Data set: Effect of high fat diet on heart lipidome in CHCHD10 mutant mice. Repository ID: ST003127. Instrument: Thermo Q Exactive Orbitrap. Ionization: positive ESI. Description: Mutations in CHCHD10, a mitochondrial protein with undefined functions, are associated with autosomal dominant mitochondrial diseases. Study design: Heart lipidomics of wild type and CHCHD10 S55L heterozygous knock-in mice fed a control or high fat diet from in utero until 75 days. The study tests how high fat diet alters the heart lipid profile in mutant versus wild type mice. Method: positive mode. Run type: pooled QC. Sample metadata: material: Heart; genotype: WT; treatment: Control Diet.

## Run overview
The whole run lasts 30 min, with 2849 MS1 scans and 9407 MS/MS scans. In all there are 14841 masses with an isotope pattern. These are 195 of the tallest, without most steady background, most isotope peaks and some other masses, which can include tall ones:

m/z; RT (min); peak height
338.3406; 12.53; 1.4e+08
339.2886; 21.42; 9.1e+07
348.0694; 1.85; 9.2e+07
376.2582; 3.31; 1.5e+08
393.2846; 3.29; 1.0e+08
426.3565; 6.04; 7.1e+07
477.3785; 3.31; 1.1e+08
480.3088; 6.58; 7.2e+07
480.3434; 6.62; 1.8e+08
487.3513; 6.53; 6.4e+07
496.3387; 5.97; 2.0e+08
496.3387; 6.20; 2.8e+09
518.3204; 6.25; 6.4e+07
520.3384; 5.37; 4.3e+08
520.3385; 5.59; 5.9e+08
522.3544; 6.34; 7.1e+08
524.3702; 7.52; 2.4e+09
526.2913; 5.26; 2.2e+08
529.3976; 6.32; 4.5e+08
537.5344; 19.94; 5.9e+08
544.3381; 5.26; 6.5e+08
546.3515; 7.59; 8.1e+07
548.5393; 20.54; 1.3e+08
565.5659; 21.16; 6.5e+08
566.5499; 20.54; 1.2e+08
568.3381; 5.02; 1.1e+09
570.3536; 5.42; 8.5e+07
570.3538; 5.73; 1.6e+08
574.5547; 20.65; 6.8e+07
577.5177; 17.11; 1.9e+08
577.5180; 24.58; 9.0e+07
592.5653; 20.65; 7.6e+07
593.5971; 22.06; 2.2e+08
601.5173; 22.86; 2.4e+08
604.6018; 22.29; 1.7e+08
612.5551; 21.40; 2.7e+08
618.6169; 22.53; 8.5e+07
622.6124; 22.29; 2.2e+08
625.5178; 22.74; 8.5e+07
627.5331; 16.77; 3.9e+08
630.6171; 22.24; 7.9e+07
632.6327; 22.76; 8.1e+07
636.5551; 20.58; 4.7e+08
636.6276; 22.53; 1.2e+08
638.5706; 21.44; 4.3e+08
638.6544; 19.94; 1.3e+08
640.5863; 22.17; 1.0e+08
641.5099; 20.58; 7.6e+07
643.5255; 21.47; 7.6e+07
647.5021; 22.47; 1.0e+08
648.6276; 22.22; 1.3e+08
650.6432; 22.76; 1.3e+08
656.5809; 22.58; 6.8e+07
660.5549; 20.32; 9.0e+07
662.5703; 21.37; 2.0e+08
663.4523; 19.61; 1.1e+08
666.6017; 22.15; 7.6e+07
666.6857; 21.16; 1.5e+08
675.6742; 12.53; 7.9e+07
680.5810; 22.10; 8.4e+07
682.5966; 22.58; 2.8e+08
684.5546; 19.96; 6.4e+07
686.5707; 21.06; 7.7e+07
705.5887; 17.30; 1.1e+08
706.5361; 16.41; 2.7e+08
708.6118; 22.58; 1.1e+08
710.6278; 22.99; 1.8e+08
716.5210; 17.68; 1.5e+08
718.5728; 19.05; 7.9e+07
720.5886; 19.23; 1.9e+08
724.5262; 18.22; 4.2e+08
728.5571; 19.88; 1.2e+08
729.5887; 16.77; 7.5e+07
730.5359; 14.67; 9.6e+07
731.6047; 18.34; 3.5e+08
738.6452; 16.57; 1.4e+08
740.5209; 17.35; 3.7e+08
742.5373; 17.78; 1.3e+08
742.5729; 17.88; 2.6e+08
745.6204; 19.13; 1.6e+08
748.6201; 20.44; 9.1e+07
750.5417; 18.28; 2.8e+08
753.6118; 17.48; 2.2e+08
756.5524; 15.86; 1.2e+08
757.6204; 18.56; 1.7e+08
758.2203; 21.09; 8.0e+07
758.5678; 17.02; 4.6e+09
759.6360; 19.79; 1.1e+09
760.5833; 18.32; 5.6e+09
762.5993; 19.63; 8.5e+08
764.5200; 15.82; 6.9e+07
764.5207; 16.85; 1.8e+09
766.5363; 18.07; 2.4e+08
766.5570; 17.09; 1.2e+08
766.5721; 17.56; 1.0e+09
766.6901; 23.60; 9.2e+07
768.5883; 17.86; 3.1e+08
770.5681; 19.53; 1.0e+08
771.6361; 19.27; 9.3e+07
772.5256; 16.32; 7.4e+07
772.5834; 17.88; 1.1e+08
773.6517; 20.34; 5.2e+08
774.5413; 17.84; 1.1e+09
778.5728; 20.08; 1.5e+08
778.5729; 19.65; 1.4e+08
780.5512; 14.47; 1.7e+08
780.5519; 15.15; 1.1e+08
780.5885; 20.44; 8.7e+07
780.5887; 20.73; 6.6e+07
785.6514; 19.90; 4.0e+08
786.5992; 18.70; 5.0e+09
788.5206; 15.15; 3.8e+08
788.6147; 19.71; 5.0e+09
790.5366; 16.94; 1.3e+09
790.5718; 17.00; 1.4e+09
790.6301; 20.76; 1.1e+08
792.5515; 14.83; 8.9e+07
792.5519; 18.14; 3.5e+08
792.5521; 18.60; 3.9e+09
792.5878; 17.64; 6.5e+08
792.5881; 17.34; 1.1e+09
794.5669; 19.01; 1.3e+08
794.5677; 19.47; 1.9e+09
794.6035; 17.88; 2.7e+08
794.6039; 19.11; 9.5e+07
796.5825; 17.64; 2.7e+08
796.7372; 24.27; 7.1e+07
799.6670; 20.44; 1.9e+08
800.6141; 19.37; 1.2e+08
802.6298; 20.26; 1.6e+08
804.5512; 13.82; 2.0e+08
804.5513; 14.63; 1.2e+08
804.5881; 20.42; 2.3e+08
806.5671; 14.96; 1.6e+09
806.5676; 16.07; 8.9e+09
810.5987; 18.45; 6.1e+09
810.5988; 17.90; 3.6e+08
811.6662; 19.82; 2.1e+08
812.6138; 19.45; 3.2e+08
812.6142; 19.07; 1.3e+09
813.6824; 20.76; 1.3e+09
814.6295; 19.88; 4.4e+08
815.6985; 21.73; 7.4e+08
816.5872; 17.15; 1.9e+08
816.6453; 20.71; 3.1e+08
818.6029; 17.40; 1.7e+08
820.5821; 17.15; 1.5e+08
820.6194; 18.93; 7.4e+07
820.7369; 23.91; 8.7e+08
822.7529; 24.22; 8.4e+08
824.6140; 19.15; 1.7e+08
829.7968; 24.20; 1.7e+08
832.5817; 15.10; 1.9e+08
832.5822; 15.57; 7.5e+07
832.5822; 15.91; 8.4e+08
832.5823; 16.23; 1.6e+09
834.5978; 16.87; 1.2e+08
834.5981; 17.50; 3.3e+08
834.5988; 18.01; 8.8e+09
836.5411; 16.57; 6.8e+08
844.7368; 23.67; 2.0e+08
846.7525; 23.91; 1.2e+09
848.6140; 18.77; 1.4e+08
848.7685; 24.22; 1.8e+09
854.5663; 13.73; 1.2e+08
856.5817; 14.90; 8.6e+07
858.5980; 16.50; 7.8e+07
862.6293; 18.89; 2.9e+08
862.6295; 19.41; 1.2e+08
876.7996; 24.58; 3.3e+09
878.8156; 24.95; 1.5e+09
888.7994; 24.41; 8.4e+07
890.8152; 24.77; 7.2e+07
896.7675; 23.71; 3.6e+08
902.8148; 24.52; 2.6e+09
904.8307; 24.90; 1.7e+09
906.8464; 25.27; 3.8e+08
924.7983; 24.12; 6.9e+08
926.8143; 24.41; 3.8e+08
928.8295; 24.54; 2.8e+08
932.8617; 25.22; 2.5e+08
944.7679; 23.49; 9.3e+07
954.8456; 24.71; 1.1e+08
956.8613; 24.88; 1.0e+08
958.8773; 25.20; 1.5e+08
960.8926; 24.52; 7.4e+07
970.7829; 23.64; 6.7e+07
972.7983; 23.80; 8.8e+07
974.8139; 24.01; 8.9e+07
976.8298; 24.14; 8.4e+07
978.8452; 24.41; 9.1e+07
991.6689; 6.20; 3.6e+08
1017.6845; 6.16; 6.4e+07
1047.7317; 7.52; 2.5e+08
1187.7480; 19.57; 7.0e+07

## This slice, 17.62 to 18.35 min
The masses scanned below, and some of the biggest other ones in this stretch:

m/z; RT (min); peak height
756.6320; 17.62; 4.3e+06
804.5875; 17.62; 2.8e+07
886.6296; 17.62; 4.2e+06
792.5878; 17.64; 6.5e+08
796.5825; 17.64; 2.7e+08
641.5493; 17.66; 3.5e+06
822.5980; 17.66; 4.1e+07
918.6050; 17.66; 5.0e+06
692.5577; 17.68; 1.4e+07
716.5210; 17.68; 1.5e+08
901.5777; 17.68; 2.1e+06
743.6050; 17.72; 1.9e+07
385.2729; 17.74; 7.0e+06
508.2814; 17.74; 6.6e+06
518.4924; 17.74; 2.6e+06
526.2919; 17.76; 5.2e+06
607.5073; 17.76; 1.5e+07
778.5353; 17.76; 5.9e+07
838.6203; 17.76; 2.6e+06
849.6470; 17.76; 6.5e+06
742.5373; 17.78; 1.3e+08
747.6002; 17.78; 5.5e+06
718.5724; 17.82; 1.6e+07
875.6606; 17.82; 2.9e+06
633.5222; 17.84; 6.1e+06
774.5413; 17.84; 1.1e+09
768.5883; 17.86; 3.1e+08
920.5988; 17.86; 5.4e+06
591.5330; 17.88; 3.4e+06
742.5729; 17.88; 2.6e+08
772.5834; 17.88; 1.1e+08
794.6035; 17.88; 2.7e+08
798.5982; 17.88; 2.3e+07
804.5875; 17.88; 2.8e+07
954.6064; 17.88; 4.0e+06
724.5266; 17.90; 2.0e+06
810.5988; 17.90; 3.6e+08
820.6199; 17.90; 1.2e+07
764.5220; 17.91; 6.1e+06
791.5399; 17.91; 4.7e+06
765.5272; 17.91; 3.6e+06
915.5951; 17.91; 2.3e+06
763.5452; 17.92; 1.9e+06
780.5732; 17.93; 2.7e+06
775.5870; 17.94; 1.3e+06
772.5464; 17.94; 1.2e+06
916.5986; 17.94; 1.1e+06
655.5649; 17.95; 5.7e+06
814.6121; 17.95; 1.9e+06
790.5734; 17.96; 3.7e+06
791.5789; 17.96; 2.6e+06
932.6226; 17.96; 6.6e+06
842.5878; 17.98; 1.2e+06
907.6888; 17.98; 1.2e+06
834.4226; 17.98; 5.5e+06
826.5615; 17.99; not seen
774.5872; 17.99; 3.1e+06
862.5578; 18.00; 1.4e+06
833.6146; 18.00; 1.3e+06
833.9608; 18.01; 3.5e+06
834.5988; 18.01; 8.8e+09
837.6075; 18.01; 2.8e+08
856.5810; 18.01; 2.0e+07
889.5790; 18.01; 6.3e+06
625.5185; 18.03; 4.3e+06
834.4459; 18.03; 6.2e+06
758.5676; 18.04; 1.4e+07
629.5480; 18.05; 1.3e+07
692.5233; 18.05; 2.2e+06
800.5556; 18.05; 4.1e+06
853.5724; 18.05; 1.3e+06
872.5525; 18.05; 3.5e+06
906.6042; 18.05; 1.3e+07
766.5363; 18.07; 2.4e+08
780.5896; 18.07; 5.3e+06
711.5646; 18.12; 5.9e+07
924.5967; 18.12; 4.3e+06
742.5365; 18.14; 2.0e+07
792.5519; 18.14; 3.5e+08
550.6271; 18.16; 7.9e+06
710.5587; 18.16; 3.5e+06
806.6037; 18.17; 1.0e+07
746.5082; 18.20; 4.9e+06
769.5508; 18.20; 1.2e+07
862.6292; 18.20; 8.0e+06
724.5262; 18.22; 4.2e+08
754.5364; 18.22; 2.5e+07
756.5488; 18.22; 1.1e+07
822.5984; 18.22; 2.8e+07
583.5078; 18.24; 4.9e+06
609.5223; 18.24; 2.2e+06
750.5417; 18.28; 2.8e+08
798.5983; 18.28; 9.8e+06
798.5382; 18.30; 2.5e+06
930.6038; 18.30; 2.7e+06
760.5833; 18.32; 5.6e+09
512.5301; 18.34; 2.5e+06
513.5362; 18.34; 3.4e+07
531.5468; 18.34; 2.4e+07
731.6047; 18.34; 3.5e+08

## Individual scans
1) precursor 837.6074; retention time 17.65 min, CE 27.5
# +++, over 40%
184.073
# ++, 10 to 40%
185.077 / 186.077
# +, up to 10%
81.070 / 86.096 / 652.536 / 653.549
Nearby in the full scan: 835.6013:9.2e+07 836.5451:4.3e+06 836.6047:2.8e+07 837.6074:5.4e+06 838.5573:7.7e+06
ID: Best ion formula, uncertain: C47H86N2O8P+.
Annotated peaks: 86.096 C5H12N+

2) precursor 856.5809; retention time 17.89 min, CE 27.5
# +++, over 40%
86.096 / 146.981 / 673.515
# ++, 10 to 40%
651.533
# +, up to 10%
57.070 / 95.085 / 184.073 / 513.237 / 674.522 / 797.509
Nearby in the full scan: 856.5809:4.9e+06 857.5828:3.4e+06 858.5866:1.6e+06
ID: Ion C48H84NNaO8P+, likely [M+Na]+ of C48H84NO8P; structure open. Confidence 0.89. Class: Glycerophospholipids.
Annotated peaks: 86.096 C5H12N+; 95.085 C7H11+; 146.981 C2H5NaO4P+; 513.237 C27H39NaO6P+; 797.509 C45H75NaO8P+ (loss of C3H9N)

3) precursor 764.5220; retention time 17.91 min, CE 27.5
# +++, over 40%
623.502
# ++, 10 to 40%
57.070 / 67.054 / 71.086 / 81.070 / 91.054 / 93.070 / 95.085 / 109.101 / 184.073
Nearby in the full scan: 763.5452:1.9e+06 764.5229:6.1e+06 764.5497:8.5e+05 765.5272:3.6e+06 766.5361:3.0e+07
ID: The ion is C43H75NO8P+. Confidence 0.97. Class: Glycerophospholipids. A better scan would help confirm this.
Annotated peaks: 57.070 C4H9+; 67.054 C5H7+; 71.086 C5H11+; 81.070 C6H9+; 91.054 C7H7+; 93.070 C7H9+; 95.085 C7H11+; 109.101 C8H13+; 623.502 C41H67O4+ (loss of C2H8NO4P)

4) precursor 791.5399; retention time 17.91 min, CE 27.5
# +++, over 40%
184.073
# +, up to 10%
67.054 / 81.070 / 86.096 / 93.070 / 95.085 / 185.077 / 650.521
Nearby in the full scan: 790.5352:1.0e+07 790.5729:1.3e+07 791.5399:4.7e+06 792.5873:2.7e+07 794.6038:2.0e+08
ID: The ion is C45H77NO8P+. Confidence 0.98. Class: Glycerophospholipids. The selected precursor is its M+1 isotope peak. The spectrum may be mixed.

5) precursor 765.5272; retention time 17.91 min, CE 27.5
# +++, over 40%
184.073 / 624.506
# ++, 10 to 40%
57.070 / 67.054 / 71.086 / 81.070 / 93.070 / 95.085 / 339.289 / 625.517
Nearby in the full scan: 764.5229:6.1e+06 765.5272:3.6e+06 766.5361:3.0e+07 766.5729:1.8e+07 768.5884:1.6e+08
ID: Best ion formula, uncertain: C43H75NO8P+. The selected precursor is its M+1 isotope peak. Confidence 0.61.

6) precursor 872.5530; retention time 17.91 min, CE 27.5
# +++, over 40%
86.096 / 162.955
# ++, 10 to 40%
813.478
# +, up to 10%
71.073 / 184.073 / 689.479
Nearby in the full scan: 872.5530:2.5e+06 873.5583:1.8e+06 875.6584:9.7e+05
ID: Comes out with scan 2, and together they fit one molecule, C48H84NO8P, as [M+Na]+ there and [M+K]+ here. From this scan alone: Precursor loses C3H9N to 813.478. Fragments with one fitting formula: 86.096 C5H12N+.

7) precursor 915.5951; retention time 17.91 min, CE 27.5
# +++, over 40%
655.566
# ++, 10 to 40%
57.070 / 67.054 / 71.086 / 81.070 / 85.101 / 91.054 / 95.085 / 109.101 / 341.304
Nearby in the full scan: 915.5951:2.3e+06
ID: A weak lead: PI 40:4, C49H87O13P, [M+H]+. Another ion of the same compound would help confirm this. Confidence 0.53.
Annotated peaks: 57.070 C4H9+; 67.054 C5H7+; 71.086 C5H11+; 81.070 C6H9+; 85.101 C6H13+; 91.054 C7H7+; 95.085 C7H11+; 109.101 C8H13+; 341.304 C21H41O3+; 655.566 C43H75O4+

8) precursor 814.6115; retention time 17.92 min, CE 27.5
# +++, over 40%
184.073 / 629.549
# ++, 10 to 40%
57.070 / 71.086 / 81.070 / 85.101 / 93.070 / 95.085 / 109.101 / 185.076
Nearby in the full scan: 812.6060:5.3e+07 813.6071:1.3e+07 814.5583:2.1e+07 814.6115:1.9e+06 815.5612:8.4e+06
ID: Fragments with one fitting formula: 109.101 C8H13+, 95.085 C7H11+, 93.070 C7H9+, 85.101 C6H13+, 81.070 C6H9+, 71.086 C5H11+, 57.070 C4H9+. The spectrum may be mixed.

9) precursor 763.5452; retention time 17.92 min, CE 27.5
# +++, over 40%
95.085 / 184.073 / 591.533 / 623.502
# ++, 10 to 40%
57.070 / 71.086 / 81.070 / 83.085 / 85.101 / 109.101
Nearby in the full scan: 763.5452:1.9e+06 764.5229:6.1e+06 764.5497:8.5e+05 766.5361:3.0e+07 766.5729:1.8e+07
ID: Fragments with one fitting formula: 109.101 C8H13+, 95.085 C7H11+, 85.101 C6H13+, 83.085 C6H11+, 81.070 C6H9+, 71.086 C5H11+, 57.070 C4H9+.

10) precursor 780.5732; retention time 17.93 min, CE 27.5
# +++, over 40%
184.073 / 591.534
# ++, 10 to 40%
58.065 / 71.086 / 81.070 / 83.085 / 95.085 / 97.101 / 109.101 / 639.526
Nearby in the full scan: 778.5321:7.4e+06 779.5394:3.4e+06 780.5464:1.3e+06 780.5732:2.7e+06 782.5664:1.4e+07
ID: The ion is C41H83NO10P+. Confidence 0.91. Class: Glycerophospholipids.
Annotated peaks: 71.086 C5H11+; 81.070 C6H9+; 83.085 C6H11+; 95.085 C7H11+; 97.101 C7H13+; 109.101 C8H13+; 591.534 C38H71O4+

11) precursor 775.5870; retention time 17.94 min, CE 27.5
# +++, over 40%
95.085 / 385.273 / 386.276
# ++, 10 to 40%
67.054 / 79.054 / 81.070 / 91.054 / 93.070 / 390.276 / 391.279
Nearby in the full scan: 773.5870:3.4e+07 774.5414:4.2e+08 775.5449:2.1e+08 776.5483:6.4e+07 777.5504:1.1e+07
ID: Fragments with one fitting formula: 95.085 C7H11+, 93.070 C7H9+, 91.054 C7H7+, 81.070 C6H9+, 79.054 C6H7+, 67.054 C5H7+. The spectrum may be mixed.

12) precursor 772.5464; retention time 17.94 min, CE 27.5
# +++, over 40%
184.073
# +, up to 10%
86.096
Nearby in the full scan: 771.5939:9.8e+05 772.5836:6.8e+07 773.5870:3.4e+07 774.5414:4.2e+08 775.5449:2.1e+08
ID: Probably PC 34:3;O, C42H78NO9P, as [M+H]+. Confidence 0.82. The spectrum may be mixed.

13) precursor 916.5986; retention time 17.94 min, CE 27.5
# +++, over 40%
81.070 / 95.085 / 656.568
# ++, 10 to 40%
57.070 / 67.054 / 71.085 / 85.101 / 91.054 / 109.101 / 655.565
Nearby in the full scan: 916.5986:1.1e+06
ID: Fragments with one fitting formula: 109.101 C8H13+, 95.085 C7H11+, 91.054 C7H7+, 85.101 C6H13+, 81.070 C6H9+, 71.085 C5H11+, 67.054 C5H7+, 57.070 C4H9+.

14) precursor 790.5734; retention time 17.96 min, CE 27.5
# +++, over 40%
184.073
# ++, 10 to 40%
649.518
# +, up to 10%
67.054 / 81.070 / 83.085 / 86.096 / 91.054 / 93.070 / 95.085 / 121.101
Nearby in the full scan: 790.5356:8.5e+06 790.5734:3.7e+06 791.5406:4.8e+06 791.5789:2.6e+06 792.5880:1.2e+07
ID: Best ion formula, uncertain: C44H82NNaO7P+. Confidence 0.76. Class: Glycerophospholipids. Another ion of the same compound would help confirm this. The spectrum may be mixed.
Annotated peaks: 81.070 C6H9+; 86.096 C5H12N+; 95.085 C7H11+

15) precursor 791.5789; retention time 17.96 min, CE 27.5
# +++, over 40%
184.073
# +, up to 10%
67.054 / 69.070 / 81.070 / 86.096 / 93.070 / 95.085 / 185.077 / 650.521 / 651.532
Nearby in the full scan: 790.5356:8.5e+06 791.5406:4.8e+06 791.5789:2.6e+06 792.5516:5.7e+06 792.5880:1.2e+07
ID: Probably PC O-38:7, C46H80NO7P, as [M+H]+. The selected precursor is its M+1 isotope peak. Confidence 0.85. The spectrum may be mixed.

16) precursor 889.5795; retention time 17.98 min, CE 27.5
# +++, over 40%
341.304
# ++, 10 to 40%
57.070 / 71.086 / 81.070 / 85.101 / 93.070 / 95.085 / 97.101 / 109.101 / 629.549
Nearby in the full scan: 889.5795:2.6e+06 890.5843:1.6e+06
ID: A weak lead: PI 38:3, C47H85O13P, [M+H]+. Confidence 0.50.
Annotated peaks: 57.070 C4H9+; 71.086 C5H11+; 81.070 C6H9+; 85.101 C6H13+; 93.070 C7H9+; 95.085 C7H11+; 97.101 C7H13+; 109.101 C8H13+; 341.304 C21H41O3+; 629.549 C41H73O4+

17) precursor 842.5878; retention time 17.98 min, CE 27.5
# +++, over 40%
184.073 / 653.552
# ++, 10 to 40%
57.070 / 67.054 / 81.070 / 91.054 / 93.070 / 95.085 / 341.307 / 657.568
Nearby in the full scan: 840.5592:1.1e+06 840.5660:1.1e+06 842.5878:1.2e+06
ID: Best ion formula, uncertain: C46H85NO10P+. Confidence 0.57. Class: Glycerophospholipids.
Annotated peaks: 57.070 C4H9+; 67.054 C5H7+; 81.070 C6H9+; 91.054 C7H7+; 93.070 C7H9+; 95.085 C7H11+; 341.307 C24H39N+•

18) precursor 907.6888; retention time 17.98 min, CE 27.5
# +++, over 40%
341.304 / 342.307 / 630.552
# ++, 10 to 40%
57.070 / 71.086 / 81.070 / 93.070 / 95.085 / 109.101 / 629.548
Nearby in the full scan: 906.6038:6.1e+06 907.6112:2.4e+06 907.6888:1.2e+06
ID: Fragments with one fitting formula: 109.101 C8H13+, 95.085 C7H11+, 93.070 C7H9+, 81.070 C6H9+, 71.086 C5H11+, 57.070 C4H9+. The spectrum may be mixed.

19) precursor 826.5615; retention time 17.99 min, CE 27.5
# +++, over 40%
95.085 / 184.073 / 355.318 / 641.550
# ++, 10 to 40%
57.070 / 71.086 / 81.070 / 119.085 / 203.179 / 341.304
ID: PS 39:4, C45H80NO10P, [M+H]+; phosphatidylserine by its class-specific fragments.
Annotated peaks: 57.070 C4H9+; 71.086 C5H11+; 81.070 C6H9+; 95.085 C7H11+; 119.085 C9H11+; 203.179 C15H23+; 341.304 C21H41O3+; 641.550 C42H73O4+ (loss of C3H8NO6P)

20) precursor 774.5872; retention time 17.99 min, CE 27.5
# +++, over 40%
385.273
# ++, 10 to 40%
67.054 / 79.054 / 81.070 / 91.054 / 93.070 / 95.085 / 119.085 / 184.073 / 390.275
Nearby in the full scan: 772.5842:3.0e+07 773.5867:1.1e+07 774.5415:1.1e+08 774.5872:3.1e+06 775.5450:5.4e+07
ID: Fragments with one fitting formula: 119.085 C9H11+, 95.085 C7H11+, 93.070 C7H9+, 91.054 C7H7+, 81.070 C6H9+, 79.054 C6H7+, 67.054 C5H7+. The spectrum may be mixed.

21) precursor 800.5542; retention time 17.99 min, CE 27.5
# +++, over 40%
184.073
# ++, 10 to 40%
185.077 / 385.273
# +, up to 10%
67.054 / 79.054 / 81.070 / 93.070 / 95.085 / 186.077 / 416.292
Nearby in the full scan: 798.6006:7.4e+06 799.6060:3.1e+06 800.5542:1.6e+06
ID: Fragments with one fitting formula: 95.085 C7H11+, 93.070 C7H9+, 81.070 C6H9+, 79.054 C6H7+, 67.054 C5H7+.

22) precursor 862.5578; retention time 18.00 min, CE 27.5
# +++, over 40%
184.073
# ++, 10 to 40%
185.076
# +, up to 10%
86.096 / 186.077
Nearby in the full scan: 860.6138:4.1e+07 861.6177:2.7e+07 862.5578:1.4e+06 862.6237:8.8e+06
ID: Best ion formula, uncertain: C48H81NO10P+. Confidence 0.82. Class: Glycerophospholipids. The spectrum may be mixed.
Candidates for C48H80NO10P [M+H]+, with the chance of each: CCCCCC=CCC=CCC=CC=CC(=O)CCCC(=O)OC(COC(=O)CCCCCCCCc1oc(CCCCC)c(C)c1C)COP(=O)([O-])OCC[N+](C)(C)C 0.04; CCCCCC=CCC=CCC=CC=CC(=O)CCCC(=O)OC(COC(=O)CCCCCCCCCCc1oc(CCC)c(C)c1C)COP(=O)([O-])OCC[N+](C)(C)C 0.04; CCC=CC(O)CC=CC=CCC=CCC=CCCCC(=O)OC(COC(=O)CCCCCCCCc1oc(CCCCC)c(C)c1C)COP(=O)([O-])OCC[N+](C)(C)C 0.03; CCCCCC=CCC=CCC=CC=CC(=O)CCCC(=O)OCC(COP(=O)([O-])OCC[N+](C)(C)C)OC(=O)CCCCCCCCc1oc(CCCCC)c(C)c1C 0.03; something else 0.86
Annotated peaks: 86.096 C5H12N+

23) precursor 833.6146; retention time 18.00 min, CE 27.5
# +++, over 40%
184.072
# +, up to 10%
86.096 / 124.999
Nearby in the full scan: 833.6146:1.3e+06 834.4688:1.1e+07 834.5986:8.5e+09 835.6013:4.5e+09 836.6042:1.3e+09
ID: Best ion formula, uncertain: C48H86N2O7P+. Another ion of the same compound would help confirm this. Confidence 0.74.
Annotated peaks: 86.096 C5H12N+

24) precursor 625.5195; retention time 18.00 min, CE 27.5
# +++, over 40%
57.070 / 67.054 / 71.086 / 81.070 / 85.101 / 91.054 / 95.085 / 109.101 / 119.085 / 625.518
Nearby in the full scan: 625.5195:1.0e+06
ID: Ion C41H69O4+, likely [M+H-H2O]+ of C41H70O5; structure open. Confidence 0.89. Class: Glycerolipids.
Annotated peaks: 57.070 C4H9+; 67.054 C5H7+; 71.086 C5H11+; 81.070 C6H9+; 85.101 C6H13+; 91.054 C7H7+; 95.085 C7H11+; 109.101 C8H13+; 119.085 C9H11+; 625.518 precursor

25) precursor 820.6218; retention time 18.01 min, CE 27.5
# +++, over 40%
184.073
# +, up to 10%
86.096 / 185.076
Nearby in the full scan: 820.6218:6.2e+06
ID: Ion C48H87NO7P+, likely [M+H]+ of C48H86NO7P; structure open. Confidence 0.85. Class: Glycerophospholipids.

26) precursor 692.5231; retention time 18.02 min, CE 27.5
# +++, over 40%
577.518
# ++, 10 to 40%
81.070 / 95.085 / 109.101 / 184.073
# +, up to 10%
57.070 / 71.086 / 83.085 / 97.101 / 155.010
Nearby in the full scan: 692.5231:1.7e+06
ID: The ion is C37H75NO8P+. Confidence 1.00. Class: Glycerophospholipids.
Annotated peaks: 57.070 C4H9+; 71.086 C5H11+; 81.070 C6H9+; 83.085 C6H11+; 95.085 C7H11+; 97.101 C7H13+; 109.101 C8H13+; 155.010 C3H8O5P+

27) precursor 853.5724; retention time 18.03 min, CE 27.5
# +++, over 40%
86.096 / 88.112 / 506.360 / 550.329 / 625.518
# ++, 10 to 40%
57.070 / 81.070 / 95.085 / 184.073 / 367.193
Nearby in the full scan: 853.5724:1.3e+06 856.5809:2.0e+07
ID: Best ion formula, uncertain: C46H82N2O10P+. Another ion of the same compound would help confirm this. Confidence 0.59.
Annotated peaks: 57.070 C4H9+; 81.070 C6H9+; 86.096 C5H12N+; 88.112 C5H14N+; 95.085 C7H11+; 506.360 C26H53NO6P+; 550.329 C30H49NO6P+; 625.518 C41H69O4+

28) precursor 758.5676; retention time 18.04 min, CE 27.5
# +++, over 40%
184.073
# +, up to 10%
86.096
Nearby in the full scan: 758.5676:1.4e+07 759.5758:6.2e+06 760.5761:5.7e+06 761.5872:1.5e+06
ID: Probably PC 34:2, C42H80NO8P, as [M+H]+. Confidence 0.88.

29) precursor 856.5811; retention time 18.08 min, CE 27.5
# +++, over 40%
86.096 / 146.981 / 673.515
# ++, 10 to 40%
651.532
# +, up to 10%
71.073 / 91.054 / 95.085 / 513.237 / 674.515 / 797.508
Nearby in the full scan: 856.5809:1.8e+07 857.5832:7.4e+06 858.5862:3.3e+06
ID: Probably PC 40:6, C48H84NO8P, as [M+Na]+. Confidence 0.81.
Annotated peaks: 86.096 C5H12N+; 146.981 C2H5NaO4P+; 513.237 C27H39NaO6P+; 797.508 C45H75NaO8P+ (loss of C3H9N)

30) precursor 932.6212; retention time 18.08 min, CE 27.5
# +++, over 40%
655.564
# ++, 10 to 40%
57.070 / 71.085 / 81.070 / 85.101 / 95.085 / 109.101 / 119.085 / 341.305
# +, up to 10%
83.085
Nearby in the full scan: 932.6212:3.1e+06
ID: Fragments are those of a phosphatidylinositol. Mass fits PI 40:4, C49H87O13P, as [M+NH4]+.
Annotated peaks: 57.070 C4H9+; 71.085 C5H11+; 81.070 C6H9+; 83.085 C6H11+; 85.101 C6H13+; 95.085 C7H11+; 109.101 C8H13+; 119.085 C9H11+; 341.305 C21H41O3+; 655.564 C43H75O4+

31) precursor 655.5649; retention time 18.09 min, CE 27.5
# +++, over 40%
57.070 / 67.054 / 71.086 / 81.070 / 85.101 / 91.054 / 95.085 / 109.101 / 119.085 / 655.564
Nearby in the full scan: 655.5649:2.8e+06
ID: Comes out with scan 30, whose fragments include this mass, so it may be a piece formed before the scan. From this scan alone: Best ion formula, uncertain: C43H75O4+.
Annotated peaks: 57.070 C4H9+; 67.054 C5H7+; 71.086 C5H11+; 81.070 C6H9+; 85.101 C6H13+; 91.054 C7H7+; 95.085 C7H11+; 109.101 C8H13+; 119.085 C9H11+; 655.564 precursor

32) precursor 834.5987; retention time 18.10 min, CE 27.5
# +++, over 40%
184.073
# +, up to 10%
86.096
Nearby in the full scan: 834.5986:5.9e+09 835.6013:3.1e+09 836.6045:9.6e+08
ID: Appears at about the same time as scan 29, and the two masses fit one molecule, C48H84NO8P, as [M+Na]+ there and [M+H]+ here. [M+H]+ of PC 40:6, C48H84NO8P. Confidence 0.98.
Annotated peaks: 86.096 C5H12N+

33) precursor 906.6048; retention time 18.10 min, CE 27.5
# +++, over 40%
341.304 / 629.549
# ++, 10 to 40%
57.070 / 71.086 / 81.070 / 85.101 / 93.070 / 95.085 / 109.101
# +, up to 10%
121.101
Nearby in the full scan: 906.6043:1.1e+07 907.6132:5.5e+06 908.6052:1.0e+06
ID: Elutes with scan 16, and the two masses fit one molecule, C47H85O13P, as [M+H]+ there and [M+NH4]+ here. Lipid: PI 38:3 (C47H85O13P, [M+NH4]+). Only the total of carbons and double bonds is known.
Annotated peaks: 57.070 C4H9+; 71.086 C5H11+; 81.070 C6H9+; 85.101 C6H13+; 93.070 C7H9+; 95.085 C7H11+; 109.101 C8H13+; 121.101 C9H13+; 341.304 C21H41O3+; 629.549 C41H73O4+

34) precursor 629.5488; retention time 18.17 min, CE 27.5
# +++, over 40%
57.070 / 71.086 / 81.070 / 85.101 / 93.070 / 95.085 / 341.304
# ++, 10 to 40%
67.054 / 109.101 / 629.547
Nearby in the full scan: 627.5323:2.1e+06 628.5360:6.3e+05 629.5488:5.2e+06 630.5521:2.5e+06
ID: Comes out with scan 33, which has this ion among its fragments, so it may be a piece formed before the scan. Going by this scan only: Best ion formula, uncertain: C41H73O4+. Confidence 0.74.
Annotated peaks: 57.070 C4H9+; 67.054 C5H7+; 71.086 C5H11+; 81.070 C6H9+; 85.101 C6H13+; 93.070 C7H9+; 95.085 C7H11+; 109.101 C8H13+; 341.304 C21H41O3+; 629.547 precursor

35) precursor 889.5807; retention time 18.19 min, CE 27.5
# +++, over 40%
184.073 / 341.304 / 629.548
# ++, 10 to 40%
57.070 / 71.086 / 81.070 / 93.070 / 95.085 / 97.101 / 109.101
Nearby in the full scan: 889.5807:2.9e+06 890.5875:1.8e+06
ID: Comes out with scan 33, and the two masses fit one molecule, C47H85O13P, as [M+NH4]+ there and [M+H]+ here. Without that clue: Fragments with one fitting formula: 109.101 C8H13+, 97.101 C7H13+, 95.085 C7H11+, 93.070 C7H9+, 81.070 C6H9+, 71.086 C5H11+, 57.070 C4H9+.

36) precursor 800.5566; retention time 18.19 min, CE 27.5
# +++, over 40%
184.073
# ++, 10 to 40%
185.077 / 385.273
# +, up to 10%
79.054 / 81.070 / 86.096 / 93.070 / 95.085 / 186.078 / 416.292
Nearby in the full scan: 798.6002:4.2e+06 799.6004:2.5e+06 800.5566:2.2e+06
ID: Best ion formula, uncertain: C47H79NO7P+. Another ion of the same compound would help confirm this. Confidence 0.80.
Annotated peaks: 79.054 C6H7+; 81.070 C6H9+; 86.096 C5H12N+; 93.070 C7H9+; 95.085 C7H11+; 385.273 C25H37O3+; 416.292 C22H43NO4P+

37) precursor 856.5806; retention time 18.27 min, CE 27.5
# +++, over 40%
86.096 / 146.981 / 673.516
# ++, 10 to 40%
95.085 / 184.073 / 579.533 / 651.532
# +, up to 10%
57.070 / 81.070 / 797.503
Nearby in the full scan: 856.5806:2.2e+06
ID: Ion C48H84NNaO8P+, likely [M+Na]+ of C48H84NO8P; structure open. Confidence 0.88. Class: Glycerophospholipids.
Annotated peaks: 57.070 C4H9+; 81.070 C6H9+; 86.096 C5H12N+; 95.085 C7H11+; 146.981 C2H5NaO4P+

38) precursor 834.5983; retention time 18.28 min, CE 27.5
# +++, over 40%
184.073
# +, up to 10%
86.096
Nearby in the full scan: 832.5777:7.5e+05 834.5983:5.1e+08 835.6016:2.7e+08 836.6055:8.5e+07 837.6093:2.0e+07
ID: This mass peaks at the same time as that of scan 29, and the two masses fit one molecule, C48H84NO8P, as [M+Na]+ there and [M+H]+ here. [M+H]+ of PC 40:6, C48H84NO8P. Confidence 0.98.
Annotated peaks: 86.096 C5H12N+

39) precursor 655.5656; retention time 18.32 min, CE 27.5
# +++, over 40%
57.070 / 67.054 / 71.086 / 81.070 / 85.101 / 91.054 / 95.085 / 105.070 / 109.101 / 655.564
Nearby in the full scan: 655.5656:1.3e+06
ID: This mass peaks at the same time as that of scan 30, which has this ion among its fragments, so it may be a piece formed before the scan. Without that clue: Best ion formula, uncertain: C43H75O4+.
Annotated peaks: 57.070 C4H9+; 67.054 C5H7+; 71.086 C5H11+; 81.070 C6H9+; 85.101 C6H13+; 91.054 C7H7+; 95.085 C7H11+; 105.070 C8H9+; 109.101 C8H13+; 655.564 precursor

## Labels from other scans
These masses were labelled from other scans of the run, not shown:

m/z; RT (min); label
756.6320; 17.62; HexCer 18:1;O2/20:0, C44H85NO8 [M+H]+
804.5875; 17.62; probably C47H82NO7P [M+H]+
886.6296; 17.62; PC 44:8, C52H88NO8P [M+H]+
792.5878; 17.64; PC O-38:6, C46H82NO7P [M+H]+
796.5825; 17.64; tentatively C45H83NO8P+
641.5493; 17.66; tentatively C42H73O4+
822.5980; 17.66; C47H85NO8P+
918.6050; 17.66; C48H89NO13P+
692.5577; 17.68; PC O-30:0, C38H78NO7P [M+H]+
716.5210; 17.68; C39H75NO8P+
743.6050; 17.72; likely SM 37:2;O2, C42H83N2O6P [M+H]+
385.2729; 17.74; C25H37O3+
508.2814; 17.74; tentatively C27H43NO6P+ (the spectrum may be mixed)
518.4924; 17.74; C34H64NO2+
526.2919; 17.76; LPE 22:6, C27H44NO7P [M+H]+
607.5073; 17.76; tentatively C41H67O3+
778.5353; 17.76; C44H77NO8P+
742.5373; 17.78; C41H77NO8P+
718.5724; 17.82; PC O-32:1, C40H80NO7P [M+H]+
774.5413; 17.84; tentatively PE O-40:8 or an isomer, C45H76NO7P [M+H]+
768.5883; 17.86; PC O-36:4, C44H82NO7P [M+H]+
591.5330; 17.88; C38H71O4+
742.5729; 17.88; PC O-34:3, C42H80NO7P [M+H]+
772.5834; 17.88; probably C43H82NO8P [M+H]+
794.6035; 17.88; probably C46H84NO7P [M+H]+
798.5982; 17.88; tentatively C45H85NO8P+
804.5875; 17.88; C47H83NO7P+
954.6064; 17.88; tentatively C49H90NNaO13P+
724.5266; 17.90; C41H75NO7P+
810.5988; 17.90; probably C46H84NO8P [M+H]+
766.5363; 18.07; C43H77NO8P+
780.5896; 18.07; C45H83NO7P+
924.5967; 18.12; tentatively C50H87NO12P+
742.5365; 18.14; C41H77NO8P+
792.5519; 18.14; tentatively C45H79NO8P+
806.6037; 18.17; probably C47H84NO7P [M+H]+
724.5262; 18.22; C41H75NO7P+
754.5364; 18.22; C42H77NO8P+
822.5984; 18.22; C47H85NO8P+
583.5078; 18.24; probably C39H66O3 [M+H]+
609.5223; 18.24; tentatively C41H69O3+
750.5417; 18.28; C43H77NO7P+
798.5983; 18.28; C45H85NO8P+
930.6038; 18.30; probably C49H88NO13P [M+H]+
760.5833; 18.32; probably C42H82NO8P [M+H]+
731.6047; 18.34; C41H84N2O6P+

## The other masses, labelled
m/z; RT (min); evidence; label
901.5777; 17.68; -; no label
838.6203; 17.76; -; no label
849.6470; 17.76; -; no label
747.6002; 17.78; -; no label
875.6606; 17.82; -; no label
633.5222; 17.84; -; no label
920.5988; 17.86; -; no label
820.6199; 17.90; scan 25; probably C48H86NO7P [M+H]+
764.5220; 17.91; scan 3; probably C43H75NO8P+
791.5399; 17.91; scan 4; perhaps an isotope peak of C45H77NO8P+
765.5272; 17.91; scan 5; perhaps an isotope peak of C43H75NO8P+
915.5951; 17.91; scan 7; tentatively PI 40:4, C49H87O13P [M+H]+
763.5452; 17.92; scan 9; no label
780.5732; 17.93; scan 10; C41H83NO10P+
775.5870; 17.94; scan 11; no label
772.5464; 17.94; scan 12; likely PC 34:3;O, C42H78NO9P [M+H]+ (the spectrum may be mixed)
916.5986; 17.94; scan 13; no label
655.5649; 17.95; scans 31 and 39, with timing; C43H75O4+, probably an in-source fragment of the molecule that gives 932.6226 (PI 40:4)
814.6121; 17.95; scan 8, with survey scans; probably an isotope peak of 810.5988
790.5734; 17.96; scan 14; tentatively C44H82NNaO7P+ (the spectrum may be mixed)
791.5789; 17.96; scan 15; perhaps an isotope peak of C46H81NO7P+
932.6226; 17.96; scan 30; PI 40:4, C49H87O13P [M+NH4]+
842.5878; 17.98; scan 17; tentatively C46H85NO10P+
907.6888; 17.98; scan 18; no label
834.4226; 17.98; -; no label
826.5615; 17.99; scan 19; PS 39:4, C45H80NO10P [M+H]+ (not in the survey scan, so doubtful)
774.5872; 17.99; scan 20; no label
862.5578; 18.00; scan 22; tentatively C48H81NO10P+ (the spectrum may be mixed)
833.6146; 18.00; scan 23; tentatively C48H86N2O7P+
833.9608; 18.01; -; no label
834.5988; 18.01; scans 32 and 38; PC 40:6, C48H84NO8P [M+H]+
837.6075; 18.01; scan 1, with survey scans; probably an isotope peak of 834.5988, and not the ion that its scan alone suggests
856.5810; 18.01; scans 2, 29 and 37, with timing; probably [M+Na]+ of the molecule that gives 834.5988 (PC 40:6)
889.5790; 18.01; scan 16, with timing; probably [M+H]+ of the molecule that gives 906.6042 (PI 38:3)
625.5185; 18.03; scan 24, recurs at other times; probably C41H70O5 [M+H-H2O]+ (perhaps background, or a peak's tail)
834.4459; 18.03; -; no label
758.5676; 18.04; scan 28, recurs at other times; likely PC 34:2, C42H80NO8P [M+H]+ (perhaps background, or a peak's tail)
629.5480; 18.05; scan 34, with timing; C41H73O4+, probably an in-source fragment of the molecule that gives 906.6042 (PI 38:3)
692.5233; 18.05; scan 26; C37H75NO8P+
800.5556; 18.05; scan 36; tentatively C47H79NO7P+
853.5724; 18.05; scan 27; tentatively C46H82N2O10P+
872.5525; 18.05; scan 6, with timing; probably [M+K]+ of the molecule that gives 834.5988 (PC 40:6)
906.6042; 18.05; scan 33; PI 38:3, C47H85O13P [M+NH4]+
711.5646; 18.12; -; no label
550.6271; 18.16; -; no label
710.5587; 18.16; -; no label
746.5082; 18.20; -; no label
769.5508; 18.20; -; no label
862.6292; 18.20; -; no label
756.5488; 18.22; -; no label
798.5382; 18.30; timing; probably [M+K]+ of the molecule that gives 760.5833 (C42H82NO8P)
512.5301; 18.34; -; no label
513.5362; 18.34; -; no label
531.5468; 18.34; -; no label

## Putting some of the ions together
- At 17.96 min, 2 masses probably come from one molecule, PI 40:4 (C49H87O13P): 932.6226 [M+NH4]+ and 655.5649 fragment.
- At 18.01 min, 3 masses probably come from one molecule, PC 40:6 (C48H84NO8P): 834.5988 [M+H]+, 856.5810 [M+Na]+ and 872.5525 [M+K]+.
- At 18.05 min, 3 masses probably come from one molecule, PI 38:3 (C47H85O13P): 906.6042 [M+NH4]+, 889.5790 [M+H]+ and 629.5480 fragment.
- At 18.32 min, 2 masses probably come from one molecule, C42H82NO8P: 760.5833 [M+H]+ and 798.5382 [M+K]+.